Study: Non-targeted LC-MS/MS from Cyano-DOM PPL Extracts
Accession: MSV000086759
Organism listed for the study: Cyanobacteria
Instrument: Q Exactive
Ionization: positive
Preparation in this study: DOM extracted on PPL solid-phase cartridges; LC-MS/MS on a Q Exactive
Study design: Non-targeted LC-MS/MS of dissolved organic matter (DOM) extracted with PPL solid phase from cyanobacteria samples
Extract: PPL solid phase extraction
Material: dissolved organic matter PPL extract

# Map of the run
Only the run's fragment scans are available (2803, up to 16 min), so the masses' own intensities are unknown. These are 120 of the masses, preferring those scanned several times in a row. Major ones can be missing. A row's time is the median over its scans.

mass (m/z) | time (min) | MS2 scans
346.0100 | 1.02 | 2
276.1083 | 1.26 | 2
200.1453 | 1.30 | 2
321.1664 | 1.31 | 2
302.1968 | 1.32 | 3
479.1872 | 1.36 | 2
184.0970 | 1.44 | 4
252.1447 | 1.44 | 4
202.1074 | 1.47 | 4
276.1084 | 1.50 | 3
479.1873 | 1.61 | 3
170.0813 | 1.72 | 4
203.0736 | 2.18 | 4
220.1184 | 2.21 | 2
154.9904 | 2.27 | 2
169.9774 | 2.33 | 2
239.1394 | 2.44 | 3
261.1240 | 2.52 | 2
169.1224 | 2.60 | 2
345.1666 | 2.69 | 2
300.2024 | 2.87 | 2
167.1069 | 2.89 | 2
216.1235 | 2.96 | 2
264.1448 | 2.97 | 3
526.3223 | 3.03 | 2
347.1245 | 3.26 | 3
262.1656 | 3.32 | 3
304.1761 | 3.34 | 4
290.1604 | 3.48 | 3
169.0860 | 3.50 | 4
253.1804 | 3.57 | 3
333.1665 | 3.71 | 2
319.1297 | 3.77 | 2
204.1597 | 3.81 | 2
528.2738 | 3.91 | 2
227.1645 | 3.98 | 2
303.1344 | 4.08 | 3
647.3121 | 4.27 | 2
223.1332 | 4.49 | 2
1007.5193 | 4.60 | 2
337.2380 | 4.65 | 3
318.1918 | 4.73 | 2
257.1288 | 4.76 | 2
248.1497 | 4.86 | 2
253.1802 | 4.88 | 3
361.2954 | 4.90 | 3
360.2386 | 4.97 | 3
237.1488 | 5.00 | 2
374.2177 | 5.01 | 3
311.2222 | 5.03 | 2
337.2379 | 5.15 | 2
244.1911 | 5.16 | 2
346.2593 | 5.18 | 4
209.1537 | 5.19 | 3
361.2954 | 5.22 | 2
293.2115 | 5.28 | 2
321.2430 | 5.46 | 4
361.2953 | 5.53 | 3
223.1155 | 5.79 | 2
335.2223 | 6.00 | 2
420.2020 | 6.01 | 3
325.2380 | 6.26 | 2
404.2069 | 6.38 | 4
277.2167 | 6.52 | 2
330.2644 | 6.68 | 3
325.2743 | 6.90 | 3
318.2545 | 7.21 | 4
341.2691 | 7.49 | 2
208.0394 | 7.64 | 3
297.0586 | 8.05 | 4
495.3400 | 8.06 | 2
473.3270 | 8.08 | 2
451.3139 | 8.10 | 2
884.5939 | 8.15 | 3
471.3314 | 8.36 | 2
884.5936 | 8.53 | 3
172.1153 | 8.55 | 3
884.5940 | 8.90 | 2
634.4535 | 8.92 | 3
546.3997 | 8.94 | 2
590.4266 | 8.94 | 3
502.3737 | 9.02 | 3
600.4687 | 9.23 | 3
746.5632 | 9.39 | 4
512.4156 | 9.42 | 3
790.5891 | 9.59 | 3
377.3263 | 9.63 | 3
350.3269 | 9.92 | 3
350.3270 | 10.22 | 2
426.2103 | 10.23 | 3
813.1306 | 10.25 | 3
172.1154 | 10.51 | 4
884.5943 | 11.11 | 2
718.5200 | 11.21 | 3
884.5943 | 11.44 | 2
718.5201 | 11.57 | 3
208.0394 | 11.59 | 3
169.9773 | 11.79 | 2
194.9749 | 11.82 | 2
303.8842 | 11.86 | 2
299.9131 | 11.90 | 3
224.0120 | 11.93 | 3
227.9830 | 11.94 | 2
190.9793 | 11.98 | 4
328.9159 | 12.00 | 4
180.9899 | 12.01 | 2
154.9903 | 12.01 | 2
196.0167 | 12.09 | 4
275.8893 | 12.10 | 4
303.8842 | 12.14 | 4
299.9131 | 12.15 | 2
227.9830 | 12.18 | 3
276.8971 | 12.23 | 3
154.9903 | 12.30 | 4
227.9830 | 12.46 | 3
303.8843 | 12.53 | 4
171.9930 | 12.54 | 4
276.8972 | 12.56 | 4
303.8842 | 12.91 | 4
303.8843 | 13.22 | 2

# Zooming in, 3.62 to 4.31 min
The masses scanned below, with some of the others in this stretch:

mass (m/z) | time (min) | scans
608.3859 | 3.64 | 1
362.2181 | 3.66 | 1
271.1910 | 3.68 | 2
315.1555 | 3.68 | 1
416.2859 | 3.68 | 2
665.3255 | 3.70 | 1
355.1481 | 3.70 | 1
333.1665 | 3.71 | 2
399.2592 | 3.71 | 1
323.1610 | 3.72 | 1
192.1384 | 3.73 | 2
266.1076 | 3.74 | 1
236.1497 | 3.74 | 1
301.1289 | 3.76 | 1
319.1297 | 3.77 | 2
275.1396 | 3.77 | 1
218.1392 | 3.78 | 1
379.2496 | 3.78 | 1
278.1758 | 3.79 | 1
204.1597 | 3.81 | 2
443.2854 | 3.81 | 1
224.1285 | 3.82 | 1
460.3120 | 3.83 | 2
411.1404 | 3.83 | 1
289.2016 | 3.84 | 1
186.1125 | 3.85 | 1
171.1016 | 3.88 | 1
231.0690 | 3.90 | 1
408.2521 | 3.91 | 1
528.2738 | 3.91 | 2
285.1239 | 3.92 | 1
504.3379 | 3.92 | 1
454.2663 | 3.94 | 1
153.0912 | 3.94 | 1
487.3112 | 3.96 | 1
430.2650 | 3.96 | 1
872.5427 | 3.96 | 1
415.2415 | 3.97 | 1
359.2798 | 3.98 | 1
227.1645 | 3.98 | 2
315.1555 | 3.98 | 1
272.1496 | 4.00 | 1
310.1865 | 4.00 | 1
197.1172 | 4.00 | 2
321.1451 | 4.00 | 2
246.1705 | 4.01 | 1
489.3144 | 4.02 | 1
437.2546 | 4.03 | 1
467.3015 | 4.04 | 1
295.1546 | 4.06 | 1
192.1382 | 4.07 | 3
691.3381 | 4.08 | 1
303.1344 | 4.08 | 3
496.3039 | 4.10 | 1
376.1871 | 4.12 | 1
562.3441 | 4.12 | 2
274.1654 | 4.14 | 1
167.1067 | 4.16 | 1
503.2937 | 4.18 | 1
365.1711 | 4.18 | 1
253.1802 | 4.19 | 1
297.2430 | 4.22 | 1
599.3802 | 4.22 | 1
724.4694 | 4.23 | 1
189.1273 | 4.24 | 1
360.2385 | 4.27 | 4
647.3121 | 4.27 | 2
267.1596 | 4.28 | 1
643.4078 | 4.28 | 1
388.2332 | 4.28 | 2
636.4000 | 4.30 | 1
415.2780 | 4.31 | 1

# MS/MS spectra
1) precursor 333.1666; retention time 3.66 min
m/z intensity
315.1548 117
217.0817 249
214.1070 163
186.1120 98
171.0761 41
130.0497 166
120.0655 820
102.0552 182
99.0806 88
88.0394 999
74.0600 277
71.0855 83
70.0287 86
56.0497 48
Likely formula C14H24N2O7 ([M+H]+, ion C14H25N2O7+). Confidence 1.00.
Peak assignments: 56.0497 C3H6N+; 70.0287 C3H4NO+; 71.0855 C5H11+; 74.0600 C3H8NO+; 88.0394 C3H6NO2+; 99.0806 C6H11O+; 102.0552 C4H8NO2+; 120.0655 C4H10NO3+; 130.0497 C5H8NO3+; 171.0761 C7H11N2O3+ loss of C7H14O4; 186.1120 C9H16NO3+ loss of C5H9NO4; 214.1070 C10H16NO4+ loss of C4H9NO3; 217.0817 C8H13N2O5+ loss of C6H12O2; 315.1548 C14H23N2O6+ loss of H2O
Possible structures for C14H24N2O7 [M+H]+ (probability): CCCCCC(=O)NC(CC(=O)O)C(=O)NC(C(=O)O)C(C)O (in silico) 19%; none of these 81%

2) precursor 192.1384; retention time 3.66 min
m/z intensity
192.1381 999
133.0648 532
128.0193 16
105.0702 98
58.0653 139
Composition C12H18NO+; not identified further. Confidence 0.91.
Peak assignments: 58.0653 C3H8N+ loss of C9H10O; 105.0702 C8H9+ loss of C4H9NO; 133.0648 C9H9O+ loss of C3H9N; 192.1381 C12H18NO+ (precursor)

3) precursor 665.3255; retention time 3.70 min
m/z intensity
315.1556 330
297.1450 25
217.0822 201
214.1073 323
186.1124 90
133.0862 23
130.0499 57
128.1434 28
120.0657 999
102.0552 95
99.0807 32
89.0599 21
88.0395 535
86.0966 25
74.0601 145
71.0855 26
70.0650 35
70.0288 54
Elutes with scan 1, and the two masses fit one molecule, C14H24N2O7, as [M+H]+ there and [2M+H]+ here. The ion is then C28H49N4O14+.
Peak assignments: 70.0288 C3H4NO+; 74.0601 C3H8NO+; 88.0395 C3H6NO2+; 102.0552 C4H8NO2+; 120.0657 C4H10NO3+; 130.0499 C5H8NO3+; 186.1124 C9H16NO3+; 214.1073 C10H16NO4+; 217.0822 C8H13N2O5+; 315.1556 C14H23N2O6+

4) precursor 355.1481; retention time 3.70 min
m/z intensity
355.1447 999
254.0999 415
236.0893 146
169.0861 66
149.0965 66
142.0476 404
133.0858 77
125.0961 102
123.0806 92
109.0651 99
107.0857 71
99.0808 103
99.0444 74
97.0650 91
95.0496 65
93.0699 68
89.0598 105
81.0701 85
Appears at about the same time as scan 1, and the two masses fit one molecule, C14H24N2O7, as [M+H]+ there and [M+Na]+ here. Going by this scan only: Small ions: 169.0861 C9H13O3+, 149.0965 C10H13O+, 133.0858 C6H13O3+, 125.0961 C8H13O+, 123.0806 C8H11O+, 109.0651 C7H9O+, 107.0857 C8H11+, 99.0808 C6H11O+, 99.0444 C5H7O2+, 97.0650 C6H9O+, 95.0496 C6H7O+, 93.0699 C7H9+, 89.0598 C4H9O2+, 81.0701 C6H9+. Possible markers: 133.0858 (polyethylene glycol unit), 89.0598 (polyethylene glycol unit). Candidate ion formulas, none certain: C14H24N2NaO7+, score 0.21.

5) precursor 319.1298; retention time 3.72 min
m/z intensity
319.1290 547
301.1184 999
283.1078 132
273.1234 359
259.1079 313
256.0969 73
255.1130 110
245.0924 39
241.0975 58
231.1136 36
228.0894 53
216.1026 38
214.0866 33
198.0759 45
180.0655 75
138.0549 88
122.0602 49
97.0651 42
Likely formula C16H18N2O5 ([M+H]+, ion C16H19N2O5+). Confidence 0.91.
Peak assignments: 97.0651 C6H9O+; 122.0602 C7H8NO+ loss of C9H11NO4; 138.0549 C7H8NO2+ loss of C9H11NO3; 180.0655 C9H10NO3+ loss of C7H9NO2; 198.0759 C9H12NO4+ loss of C7H7NO; 241.0975 C14H13N2O2+ loss of C2H6O3; 255.1130 C15H15N2O2+ loss of CH2O2 + H2O; 256.0969 C15H14NO3+ loss of CH5NO2; 259.1079 C14H15N2O3+ loss of C2H4O2; 273.1234 C15H17N2O3+ loss of CH2O2; 283.1078 C16H15N2O3+ loss of 2 H2O; 301.1184 C16H17N2O4+ loss of H2O; 319.1290 C16H19N2O5+ (precursor)

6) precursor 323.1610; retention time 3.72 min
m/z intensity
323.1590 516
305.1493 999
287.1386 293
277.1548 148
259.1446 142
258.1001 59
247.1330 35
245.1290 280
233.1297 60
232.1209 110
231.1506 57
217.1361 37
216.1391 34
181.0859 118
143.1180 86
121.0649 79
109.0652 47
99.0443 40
Likely formula C16H22N2O5 ([M+H]+, ion C16H23N2O5+). Confidence 0.71.
Peak assignments: 99.0443 C5H7O2+; 109.0652 C7H9O+; 121.0649 C8H9O+; 143.1180 C7H15N2O+ loss of C9H8O4; 181.0859 C10H13O3+ loss of C6H10N2O2; 232.1209 C13H16N2O2+•; 245.1290 C14H17N2O2+ loss of C2H6O3; 259.1446 C15H19N2O2+ loss of CH2O2 + H2O; 277.1548 C15H21N2O3+ loss of CH2O2; 287.1386 C16H19N2O3+ loss of 2 H2O; 305.1493 C16H21N2O4+ loss of H2O; 323.1590 C16H23N2O5+ (precursor)

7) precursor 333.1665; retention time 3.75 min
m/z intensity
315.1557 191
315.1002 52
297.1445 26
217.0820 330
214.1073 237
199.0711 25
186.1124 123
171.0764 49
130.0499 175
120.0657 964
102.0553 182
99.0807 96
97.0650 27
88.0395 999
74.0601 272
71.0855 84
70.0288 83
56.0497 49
Likely formula C14H24N2O7 ([M+H]+, ion C14H25N2O7+). Confidence 1.00.
Peak assignments: 56.0497 C3H6N+; 70.0288 C3H4NO+; 71.0855 C5H11+; 74.0601 C3H8NO+; 88.0395 C3H6NO2+; 99.0807 C6H11O+; 102.0553 C4H8NO2+; 120.0657 C4H10NO3+; 130.0499 C5H8NO3+; 171.0764 C7H11N2O3+ loss of C7H14O4; 186.1124 C9H16NO3+ loss of C5H9NO4; 214.1073 C10H16NO4+ loss of C4H9NO3; 217.0820 C8H13N2O5+ loss of C6H12O2; 315.1557 C14H23N2O6+ loss of H2O
Possible structures for C14H24N2O7 [M+H]+ (probability): CCCCCC(=O)NC(CC(=O)O)C(=O)NC(C(=O)O)C(C)O (in silico) 19%; none of these 81%

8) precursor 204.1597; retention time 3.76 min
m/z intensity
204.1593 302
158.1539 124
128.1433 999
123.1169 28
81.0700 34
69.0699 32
Composition C10H22NO3+; not identified further. Confidence 1.00.
Peak assignments: 128.1433 C8H18N+ loss of C2H4O3; 158.1539 C9H20NO+ loss of CH2O2; 204.1593 C10H22NO3+ (precursor)

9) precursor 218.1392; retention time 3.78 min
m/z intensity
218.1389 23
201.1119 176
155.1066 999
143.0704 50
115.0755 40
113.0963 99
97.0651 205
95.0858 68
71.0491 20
Composition C10H20NO4+; not identified further. Confidence 1.00.
Peak assignments: 95.0858 C7H11+ loss of C3H9NO4; 97.0651 C6H9O+ loss of C4H11NO3; 113.0963 C7H13O+ loss of C3H7NO3; 143.0704 C7H11O3+ loss of C3H9NO; 155.1066 C9H15O2+ loss of CH5NO2; 201.1119 C10H17O4+ loss of NH3; 218.1389 C10H20NO4+ (precursor)

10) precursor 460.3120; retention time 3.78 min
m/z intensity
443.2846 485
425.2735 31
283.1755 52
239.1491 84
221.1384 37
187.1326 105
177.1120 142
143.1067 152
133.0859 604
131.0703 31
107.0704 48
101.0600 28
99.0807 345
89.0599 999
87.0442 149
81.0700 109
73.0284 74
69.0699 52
Likely formula C20H42O10 ([M+NH4]+, ion C20H46NO10+). Confidence 0.98. Class: Organooxygen compounds.
Peak assignments: 69.0699 C5H9+; 73.0284 C3H5O2+; 81.0700 C6H9+; 87.0442 C4H7O2+; 89.0599 C4H9O2+; 99.0807 C6H11O+; 107.0704 C4H11O3+; 133.0859 C6H13O3+; 143.1067 C8H15O2+; 177.1120 C8H17O4+; 187.1326 C10H19O3+; 239.1491 C10H23O6+; 283.1755 C12H27O7+ loss of C8H19NO3; 443.2846 C20H43O10+ loss of NH3

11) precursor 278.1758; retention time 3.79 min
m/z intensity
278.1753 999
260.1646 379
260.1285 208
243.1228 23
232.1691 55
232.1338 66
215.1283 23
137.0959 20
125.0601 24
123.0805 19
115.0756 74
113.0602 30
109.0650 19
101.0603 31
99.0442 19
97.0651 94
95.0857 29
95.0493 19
Likely formula C16H23NO3 ([M+H]+, ion C16H24NO3+). Confidence 0.83.
Peak assignments: 95.0493 C6H7O+ loss of C10H17NO2; 95.0857 C7H11+ loss of C9H13NO3; 97.0651 C6H9O+ loss of C10H15NO2; 99.0442 C5H7O2+ loss of C11H17NO; 101.0603 C5H9O2+ loss of C11H15NO; 109.0650 C7H9O+ loss of C9H15NO2; 113.0602 C6H9O2+ loss of C10H15NO; 115.0756 C6H11O2+ loss of C10H13NO; 123.0805 C8H11O+ loss of C8H13NO2; 125.0601 C7H9O2+ loss of C9H15NO; 137.0959 C9H13O+ loss of C7H11NO2; 232.1338 C14H18NO2+ loss of C2H6O; 232.1691 C15H22NO+ loss of CH2O2; 260.1646 C16H22NO2+ loss of H2O; 278.1753 C16H24NO3+ (precursor)

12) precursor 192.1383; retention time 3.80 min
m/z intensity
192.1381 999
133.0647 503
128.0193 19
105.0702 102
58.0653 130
Composition C12H18NO+; not identified further. Confidence 0.91.
Peak assignments: 58.0653 C3H8N+ loss of C9H10O; 105.0702 C8H9+ loss of C4H9NO; 133.0647 C9H9O+ loss of C3H9N; 192.1381 C12H18NO+ (precursor)

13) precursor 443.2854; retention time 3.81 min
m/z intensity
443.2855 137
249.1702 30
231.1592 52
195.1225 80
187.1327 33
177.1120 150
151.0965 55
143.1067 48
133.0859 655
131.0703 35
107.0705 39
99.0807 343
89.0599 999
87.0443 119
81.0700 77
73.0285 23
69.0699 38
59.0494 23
Appears at about the same time as scan 10, and together they fit one molecule, C20H42O10, as [M+NH4]+ there and [M+H]+ here. That would make the ion C20H43O10+.
Peak assignments: 81.0700 C6H9+; 87.0443 C4H7O2+; 89.0599 C4H9O2+; 99.0807 C6H11O+; 133.0859 C6H13O3+; 143.1067 C8H15O2+; 151.0965 C6H15O4+; 177.1120 C8H17O4+; 195.1225 C8H19O5+; 231.1592 C12H23O4+; 443.2855 C20H43O10+ (precursor)

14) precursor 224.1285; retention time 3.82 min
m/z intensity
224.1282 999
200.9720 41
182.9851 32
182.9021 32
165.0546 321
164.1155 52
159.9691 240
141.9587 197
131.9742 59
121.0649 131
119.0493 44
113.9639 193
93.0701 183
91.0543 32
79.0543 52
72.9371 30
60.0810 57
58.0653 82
Composition C12H18NO3+; not identified further. Confidence 1.00.
Peak assignments: 58.0653 C3H8N+ loss of C9H10O3; 60.0810 C3H10N+ loss of C9H8O3; 79.0543 C6H7+ loss of C6H11NO3; 91.0543 C7H7+ loss of C5H11NO3; 93.0701 C7H9+ loss of C5H9NO3; 119.0493 C8H7O+ loss of C4H11NO2; 121.0649 C8H9O+ loss of C4H9NO2; 165.0546 C9H9O3+ loss of C3H9N; 224.1282 C12H18NO3+ (precursor)

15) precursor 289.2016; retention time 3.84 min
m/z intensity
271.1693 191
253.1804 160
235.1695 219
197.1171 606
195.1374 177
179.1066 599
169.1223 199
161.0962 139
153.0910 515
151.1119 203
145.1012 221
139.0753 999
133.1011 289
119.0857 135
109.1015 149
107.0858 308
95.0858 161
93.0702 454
Composition C15H29O5+; not identified further. Confidence 0.94.
Peak assignments: 93.0702 C7H9+; 95.0858 C7H11+ loss of C8H18O5; 107.0858 C8H11+; 109.1015 C8H13+ loss of C7H16O5; 119.0857 C9H11+; 133.1011 C10H13+; 139.0753 C8H11O2+; 145.1012 C11H13+; 151.1119 C10H15O+; 153.0910 C9H13O2+; 169.1223 C10H17O2+ loss of C5H12O3; 195.1374 C12H19O2+; 235.1695 C15H23O2+ loss of 3 H2O; 253.1804 C15H25O3+ loss of 2 H2O

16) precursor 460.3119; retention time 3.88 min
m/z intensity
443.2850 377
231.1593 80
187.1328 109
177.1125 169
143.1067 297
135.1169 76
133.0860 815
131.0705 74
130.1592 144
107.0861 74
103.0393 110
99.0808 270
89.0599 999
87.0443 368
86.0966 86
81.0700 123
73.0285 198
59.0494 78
Likely formula C20H42O10 ([M+NH4]+, ion C20H46NO10+). Confidence 0.96.
Peak assignments: 59.0494 C3H7O+; 73.0285 C3H5O2+; 81.0700 C6H9+; 87.0443 C4H7O2+; 89.0599 C4H9O2+; 99.0808 C6H11O+; 103.0393 C4H7O3+; 107.0861 C8H11+; 131.0705 C6H11O3+; 133.0860 C6H13O3+; 135.1169 C10H15+; 143.1067 C8H15O2+; 177.1125 C8H17O4+; 187.1328 C10H19O3+; 231.1593 C12H23O4+; 443.2850 C20H43O10+ loss of NH3

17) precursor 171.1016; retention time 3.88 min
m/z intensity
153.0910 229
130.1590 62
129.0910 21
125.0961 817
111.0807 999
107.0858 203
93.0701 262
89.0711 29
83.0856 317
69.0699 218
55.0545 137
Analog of 3-phenyllactic acid (O=C(O)C(O)Cc1ccccc1); mass difference +4.0313, +H4. Formula C9H14O3, [M+H]+. The formula is firmer than the structure.
Peak assignments: 83.0856 C6H11+ loss of C3H4O3; 93.0701 C7H9+ loss of C2H6O3; 107.0858 C8H11+ loss of CH2O2 + H2O; 111.0807 C7H11O+ loss of C2H4O2; 125.0961 C8H13O+ loss of CH2O2; 153.0910 C9H13O2+ loss of H2O

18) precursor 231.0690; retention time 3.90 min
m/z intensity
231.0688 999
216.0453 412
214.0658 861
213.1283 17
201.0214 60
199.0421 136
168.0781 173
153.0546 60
Likely formula C10H14O4S ([M+H]+, ion C10H15O4S+). Confidence 0.99.
Peak assignments: 153.0546 C8H9O3+ loss of C2H6OS; 168.0781 C9H12O3+•; 199.0421 C9H11O3S+ loss of CH4O; 201.0214 C8H9O4S+ loss of C2H6; 214.0658 C10H14O3S+•; 216.0453 C9H12O4S+•; 231.0688 C10H15O4S+ (precursor)
Possible structures for C10H14O4S [M+H]+ (probability): 1,2,3-trimethoxy-5-methylsulfinylbenzene, COc1cc(S(C)=O)cc(OC)c1OC 14%; COc1cc(OC)c([S+](C)[O-])cc1OC (in silico) 9%; COc1cc([S+](C)[O-])c(C)c(O)c1OC (in silico) 3%; none of these 74%

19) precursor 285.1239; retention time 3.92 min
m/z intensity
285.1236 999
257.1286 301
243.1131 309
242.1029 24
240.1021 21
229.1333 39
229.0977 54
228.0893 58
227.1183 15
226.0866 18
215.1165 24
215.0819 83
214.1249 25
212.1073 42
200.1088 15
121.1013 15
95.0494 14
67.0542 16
Composition C16H17N2O3+; not identified further. Confidence 0.98.
Peak assignments: 67.0542 C5H7+; 95.0494 C6H7O+ loss of C10H10N2O2; 121.1013 C9H13+ loss of C7H4N2O3; 212.1073 C14H14NO+ loss of C2H3NO2; 215.0819 C12H11N2O2+ loss of C4H6O; 226.0866 C14H12NO2+ loss of C2H5NO; 227.1183 C14H15N2O+ loss of C2H2O2; 228.0893 C13H12N2O2+•; 229.0977 C13H13N2O2+ loss of C3H4O; 229.1333 C14H17N2O+ loss of C2O2; 240.1021 C15H14NO2+ loss of CH3NO; 243.1131 C14H15N2O2+ loss of C2H2O; 257.1286 C15H17N2O2+ loss of CO; 285.1236 C16H17N2O3+ (precursor)

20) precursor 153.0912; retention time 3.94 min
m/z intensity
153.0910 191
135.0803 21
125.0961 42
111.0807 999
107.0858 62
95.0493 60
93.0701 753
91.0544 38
Comes out with scan 17, and the two masses fit one molecule, C9H14O3, as [M+H]+ there and [M+H-H2O]+ here. The ion is then C9H13O2+.
Peak assignments: 93.0701 C7H9+ loss of C2H4O2; 95.0493 C6H7O+ loss of C3H6O; 107.0858 C8H11+ loss of CH2O2; 111.0807 C7H11O+ loss of C2H2O; 125.0961 C8H13O+ loss of CO; 153.0910 C9H13O2+ (precursor)

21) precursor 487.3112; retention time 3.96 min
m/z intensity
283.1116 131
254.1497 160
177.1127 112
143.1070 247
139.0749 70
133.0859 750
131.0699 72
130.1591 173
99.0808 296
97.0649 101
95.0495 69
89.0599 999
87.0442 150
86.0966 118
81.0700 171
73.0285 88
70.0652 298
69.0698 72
Small ions: 143.1070 C8H15O2+, 133.0859 C6H13O3+, 130.1591 C8H20N+, 99.0808 C6H11O+, 97.0649 C6H9O+, 95.0495 C6H7O+, 89.0599 C4H9O2+, 87.0442 C4H7O2+, 86.0966 C5H12N+, 81.0700 C6H9+, 73.0285 C3H5O2+, 70.0652 C4H8N+, 69.0698 C5H9+. Possible markers: 133.0859 (polyethylene glycol unit), 89.0599 (polyethylene glycol unit), 70.0652 (proline immonium).

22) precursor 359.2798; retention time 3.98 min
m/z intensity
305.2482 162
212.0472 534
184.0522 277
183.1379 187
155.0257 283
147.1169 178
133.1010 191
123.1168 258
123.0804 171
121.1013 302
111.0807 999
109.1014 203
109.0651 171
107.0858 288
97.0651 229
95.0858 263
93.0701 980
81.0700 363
Precursor loses 3 H2O to 305.2482. Small ions: 147.1169 C11H15+, 133.1010 C10H13+, 123.1168 C9H15+, 123.0804 C8H11O+, 121.1013 C9H13+, 111.0807 C7H11O+, 109.1014 C8H13+, 109.0651 C7H9O+, 107.0858 C8H11+, 97.0651 C6H9O+, 95.0858 C7H11+, 93.0701 C7H9+, 81.0700 C6H9+.

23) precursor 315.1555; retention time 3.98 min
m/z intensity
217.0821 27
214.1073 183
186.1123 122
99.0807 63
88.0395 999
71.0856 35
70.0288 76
Likely formula C14H22N2O6 ([M+H]+, ion C14H23N2O6+). Confidence 0.83. Class: Carboxylic acids and derivatives.
Peak assignments: 70.0288 C3H4NO+; 88.0395 C3H6NO2+; 99.0807 C6H11O+; 186.1123 C9H16NO3+ loss of C5H7NO3; 214.1073 C10H16NO4+ loss of C4H7NO2

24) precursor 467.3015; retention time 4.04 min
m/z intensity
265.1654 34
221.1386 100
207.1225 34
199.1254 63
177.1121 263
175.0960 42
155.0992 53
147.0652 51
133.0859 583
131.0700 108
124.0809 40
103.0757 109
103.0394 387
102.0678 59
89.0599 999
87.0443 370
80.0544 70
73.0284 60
Formula only (level 4): ion C26H43O7+; adduct uncertain.
Peak assignments: 73.0284 C3H5O2+; 87.0443 C4H7O2+; 103.0394 C4H7O3+; 103.0757 C5H11O2+; 131.0700 C6H11O3+; 147.0652 C6H11O4+; 175.0960 C8H15O4+

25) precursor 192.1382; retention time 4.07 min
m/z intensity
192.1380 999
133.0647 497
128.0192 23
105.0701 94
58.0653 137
Composition C12H18NO+; not identified further. Confidence 0.91.
Peak assignments: 58.0653 C3H8N+ loss of C9H10O; 105.0701 C8H9+ loss of C4H9NO; 133.0647 C9H9O+ loss of C3H9N; 192.1380 C12H18NO+ (precursor)

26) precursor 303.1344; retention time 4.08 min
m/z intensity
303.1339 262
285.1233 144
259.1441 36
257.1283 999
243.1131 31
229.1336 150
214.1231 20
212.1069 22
Composition C16H19N2O4+; not identified further. Confidence 1.00.
Peak assignments: 229.1336 C14H17N2O+ loss of C2H2O3; 257.1283 C15H17N2O2+ loss of CH2O2; 285.1233 C16H17N2O3+ loss of H2O; 303.1339 C16H19N2O4+ (precursor)

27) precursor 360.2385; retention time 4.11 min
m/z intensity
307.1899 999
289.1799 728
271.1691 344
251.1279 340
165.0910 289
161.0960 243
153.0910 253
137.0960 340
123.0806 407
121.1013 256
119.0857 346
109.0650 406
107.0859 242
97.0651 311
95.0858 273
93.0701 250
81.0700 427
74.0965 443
Composition C18H34NO6+; not identified further. Confidence 1.00.
Peak assignments: 81.0700 C6H9+; 93.0701 C7H9+; 95.0858 C7H11+; 97.0651 C6H9O+; 107.0859 C8H11+; 109.0650 C7H9O+; 119.0857 C9H11+; 121.1013 C9H13+; 123.0806 C8H11O+; 137.0960 C9H13O+; 153.0910 C9H13O2+; 161.0960 C11H13O+; 165.0910 C10H13O2+; 271.1691 C18H23O2+; 289.1799 C18H25O3+; 307.1899 C18H27O4+ loss of 2 H2O + NH3

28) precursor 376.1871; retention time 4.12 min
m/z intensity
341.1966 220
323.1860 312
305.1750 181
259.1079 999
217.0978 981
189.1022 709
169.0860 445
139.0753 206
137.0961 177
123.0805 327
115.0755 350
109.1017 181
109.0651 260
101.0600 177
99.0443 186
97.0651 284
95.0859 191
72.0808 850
Best ion formula, uncertain: C19H26N3O5+. Confidence 0.58.
Peak assignments: 72.0808 C4H10N+; 95.0859 C7H11+; 97.0651 C6H9O+; 99.0443 C5H7O2+; 101.0600 C5H9O2+; 109.0651 C7H9O+; 109.1017 C8H13+; 115.0755 C6H11O2+; 123.0805 C8H11O+; 137.0961 C9H13O+; 139.0753 C8H11O2+; 169.0860 C9H13O3+; 189.1022 C11H13N2O+ loss of C8H13NO4; 217.0978 C12H13N2O2+ loss of C7H13NO3; 259.1079 C14H15N2O3+ loss of C5H11NO2; 305.1750 C18H25O4+ loss of CHN3O

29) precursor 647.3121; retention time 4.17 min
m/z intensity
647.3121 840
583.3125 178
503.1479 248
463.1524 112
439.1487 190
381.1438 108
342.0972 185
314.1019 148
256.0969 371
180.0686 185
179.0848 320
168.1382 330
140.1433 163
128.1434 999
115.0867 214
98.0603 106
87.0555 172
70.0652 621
Small ions: 168.1382 C10H18NO+, 140.1433 C9H18N+, 128.1434 C8H18N+, 115.0867 C5H11N2O+, 98.0603 C5H8NO+, 87.0555 C3H7N2O+, 70.0652 C4H8N+. Possible markers: 70.0652 (proline immonium). Candidate ion formulas, none certain: C32H47N4O8S+, score 0.46.

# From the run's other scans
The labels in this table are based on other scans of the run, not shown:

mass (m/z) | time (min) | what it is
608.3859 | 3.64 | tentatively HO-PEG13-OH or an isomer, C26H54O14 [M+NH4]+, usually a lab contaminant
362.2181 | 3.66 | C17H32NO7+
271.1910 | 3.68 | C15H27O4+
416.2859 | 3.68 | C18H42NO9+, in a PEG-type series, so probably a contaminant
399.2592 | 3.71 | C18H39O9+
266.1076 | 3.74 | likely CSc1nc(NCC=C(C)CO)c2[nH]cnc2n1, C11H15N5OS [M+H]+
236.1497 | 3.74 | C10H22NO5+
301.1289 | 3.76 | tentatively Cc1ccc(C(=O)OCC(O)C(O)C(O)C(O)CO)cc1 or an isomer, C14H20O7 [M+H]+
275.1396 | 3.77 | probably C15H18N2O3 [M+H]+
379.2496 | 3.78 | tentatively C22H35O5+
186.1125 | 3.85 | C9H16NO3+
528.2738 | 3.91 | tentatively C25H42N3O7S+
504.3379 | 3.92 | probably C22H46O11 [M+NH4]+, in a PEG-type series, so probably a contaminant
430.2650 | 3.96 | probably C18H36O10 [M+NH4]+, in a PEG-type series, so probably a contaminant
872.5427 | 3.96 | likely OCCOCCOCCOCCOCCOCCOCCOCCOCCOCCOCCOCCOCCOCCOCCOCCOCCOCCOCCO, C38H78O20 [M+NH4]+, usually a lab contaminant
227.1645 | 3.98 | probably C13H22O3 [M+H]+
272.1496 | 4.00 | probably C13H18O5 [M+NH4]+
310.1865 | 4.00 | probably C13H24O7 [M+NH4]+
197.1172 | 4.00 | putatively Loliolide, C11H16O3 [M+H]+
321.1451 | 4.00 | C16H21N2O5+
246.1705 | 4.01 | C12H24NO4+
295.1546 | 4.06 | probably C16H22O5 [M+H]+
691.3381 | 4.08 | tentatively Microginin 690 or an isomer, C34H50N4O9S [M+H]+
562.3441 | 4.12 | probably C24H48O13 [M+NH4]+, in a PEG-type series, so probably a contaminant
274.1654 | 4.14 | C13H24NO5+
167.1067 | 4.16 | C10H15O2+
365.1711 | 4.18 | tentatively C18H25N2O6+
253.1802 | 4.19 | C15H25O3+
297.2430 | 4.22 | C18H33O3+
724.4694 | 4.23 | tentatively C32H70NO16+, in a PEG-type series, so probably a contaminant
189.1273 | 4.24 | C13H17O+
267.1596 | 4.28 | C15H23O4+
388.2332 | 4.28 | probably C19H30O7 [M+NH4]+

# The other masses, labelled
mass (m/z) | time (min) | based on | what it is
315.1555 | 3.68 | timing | probably [M+H-H2O]+ of the molecule that gives 333.1665 (C14H24N2O7)
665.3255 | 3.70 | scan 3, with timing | probably [2M+H]+ of the molecule that gives 333.1665 (C14H24N2O7)
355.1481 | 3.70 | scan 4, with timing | probably [M+Na]+ of the molecule that gives 333.1665 (C14H24N2O7)
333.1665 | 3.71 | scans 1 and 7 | probably C14H24N2O7 [M+H]+
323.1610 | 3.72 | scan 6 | probably C16H22N2O5 [M+H]+
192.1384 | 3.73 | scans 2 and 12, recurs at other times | C12H18NO+ (perhaps background, or a peak's tail)
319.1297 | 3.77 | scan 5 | probably C16H18N2O5 [M+H]+
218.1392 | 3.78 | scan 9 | C10H20NO4+
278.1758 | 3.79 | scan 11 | probably C16H23NO3 [M+H]+
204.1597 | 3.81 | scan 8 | C10H22NO3+
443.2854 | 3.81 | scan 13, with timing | probably [M+H]+ of the molecule that gives 460.3120 (C20H42O10), in a PEG-type series, so probably a contaminant
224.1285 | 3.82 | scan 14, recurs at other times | C12H18NO3+ (perhaps background, or a peak's tail)
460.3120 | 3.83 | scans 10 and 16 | probably C20H42O10 [M+NH4]+, in a PEG-type series, so probably a contaminant
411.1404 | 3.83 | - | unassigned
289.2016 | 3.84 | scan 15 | C15H29O5+
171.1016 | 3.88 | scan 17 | probably C9H14O3 [M+H]+
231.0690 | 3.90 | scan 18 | probably C10H14O4S [M+H]+
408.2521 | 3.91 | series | likely an ethoxylated polymer, in a series 44.026 Da apart in neutral mass
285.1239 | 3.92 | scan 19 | C16H17N2O3+
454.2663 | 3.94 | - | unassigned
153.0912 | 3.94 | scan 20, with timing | probably [M+H-H2O]+ of the molecule that gives 171.1016 (C9H14O3)
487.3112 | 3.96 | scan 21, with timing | probably [M+H]+ of the molecule that gives 504.3379 (C22H46O11), in a PEG-type series, so probably a contaminant
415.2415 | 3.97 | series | likely an ethoxylated polymer, in a series 44.026 Da apart in neutral mass
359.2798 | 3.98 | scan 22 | unassigned
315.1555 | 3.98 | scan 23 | probably C14H22N2O6 [M+H]+
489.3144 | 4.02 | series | likely an ethoxylated polymer, in a series 44.026 Da apart in neutral mass
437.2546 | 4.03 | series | likely an ethoxylated polymer, in a series 44.026 Da apart in neutral mass
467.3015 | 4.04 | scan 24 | C26H43O7+, in a PEG-type series, so probably a contaminant
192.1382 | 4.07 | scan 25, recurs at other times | C12H18NO+ (perhaps background, or a peak's tail)
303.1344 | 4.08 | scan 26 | C16H19N2O4+
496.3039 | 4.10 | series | likely an ethoxylated polymer, in a series 44.026 Da apart in neutral mass
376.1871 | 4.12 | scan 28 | tentatively C19H26N3O5+
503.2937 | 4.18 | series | likely an ethoxylated polymer, in a series 44.026 Da apart in neutral mass
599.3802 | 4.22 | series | likely an ethoxylated polymer, in a series 44.026 Da apart in neutral mass
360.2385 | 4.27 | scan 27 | C18H34NO6+
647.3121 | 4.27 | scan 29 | unassigned
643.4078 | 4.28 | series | likely an ethoxylated polymer, in a series 44.026 Da apart in neutral mass
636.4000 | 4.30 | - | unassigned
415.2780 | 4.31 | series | likely an ethoxylated polymer, in a series 44.026 Da apart in neutral mass

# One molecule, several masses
- At 3.71 min, 4 masses probably come from one molecule, C14H24N2O7: 333.1665 [M+H]+, 355.1481 [M+Na]+, 315.1555 [M+H-H2O]+ and 665.3255 [2M+H]+.
- At 3.83 min, 2 masses probably come from one molecule, C20H42O10, in a PEG-type series, so probably a contaminant: 460.3120 [M+NH4]+ and 443.2854 [M+H]+.
- At 3.88 min, 2 masses probably come from one molecule, C9H14O3: 171.1016 [M+H]+ and 153.0912 [M+H-H2O]+.
- At 3.92 min, 2 masses probably come from one molecule, C22H46O11, in a PEG-type series, so probably a contaminant: 504.3379 [M+NH4]+ and 487.3112 [M+H]+.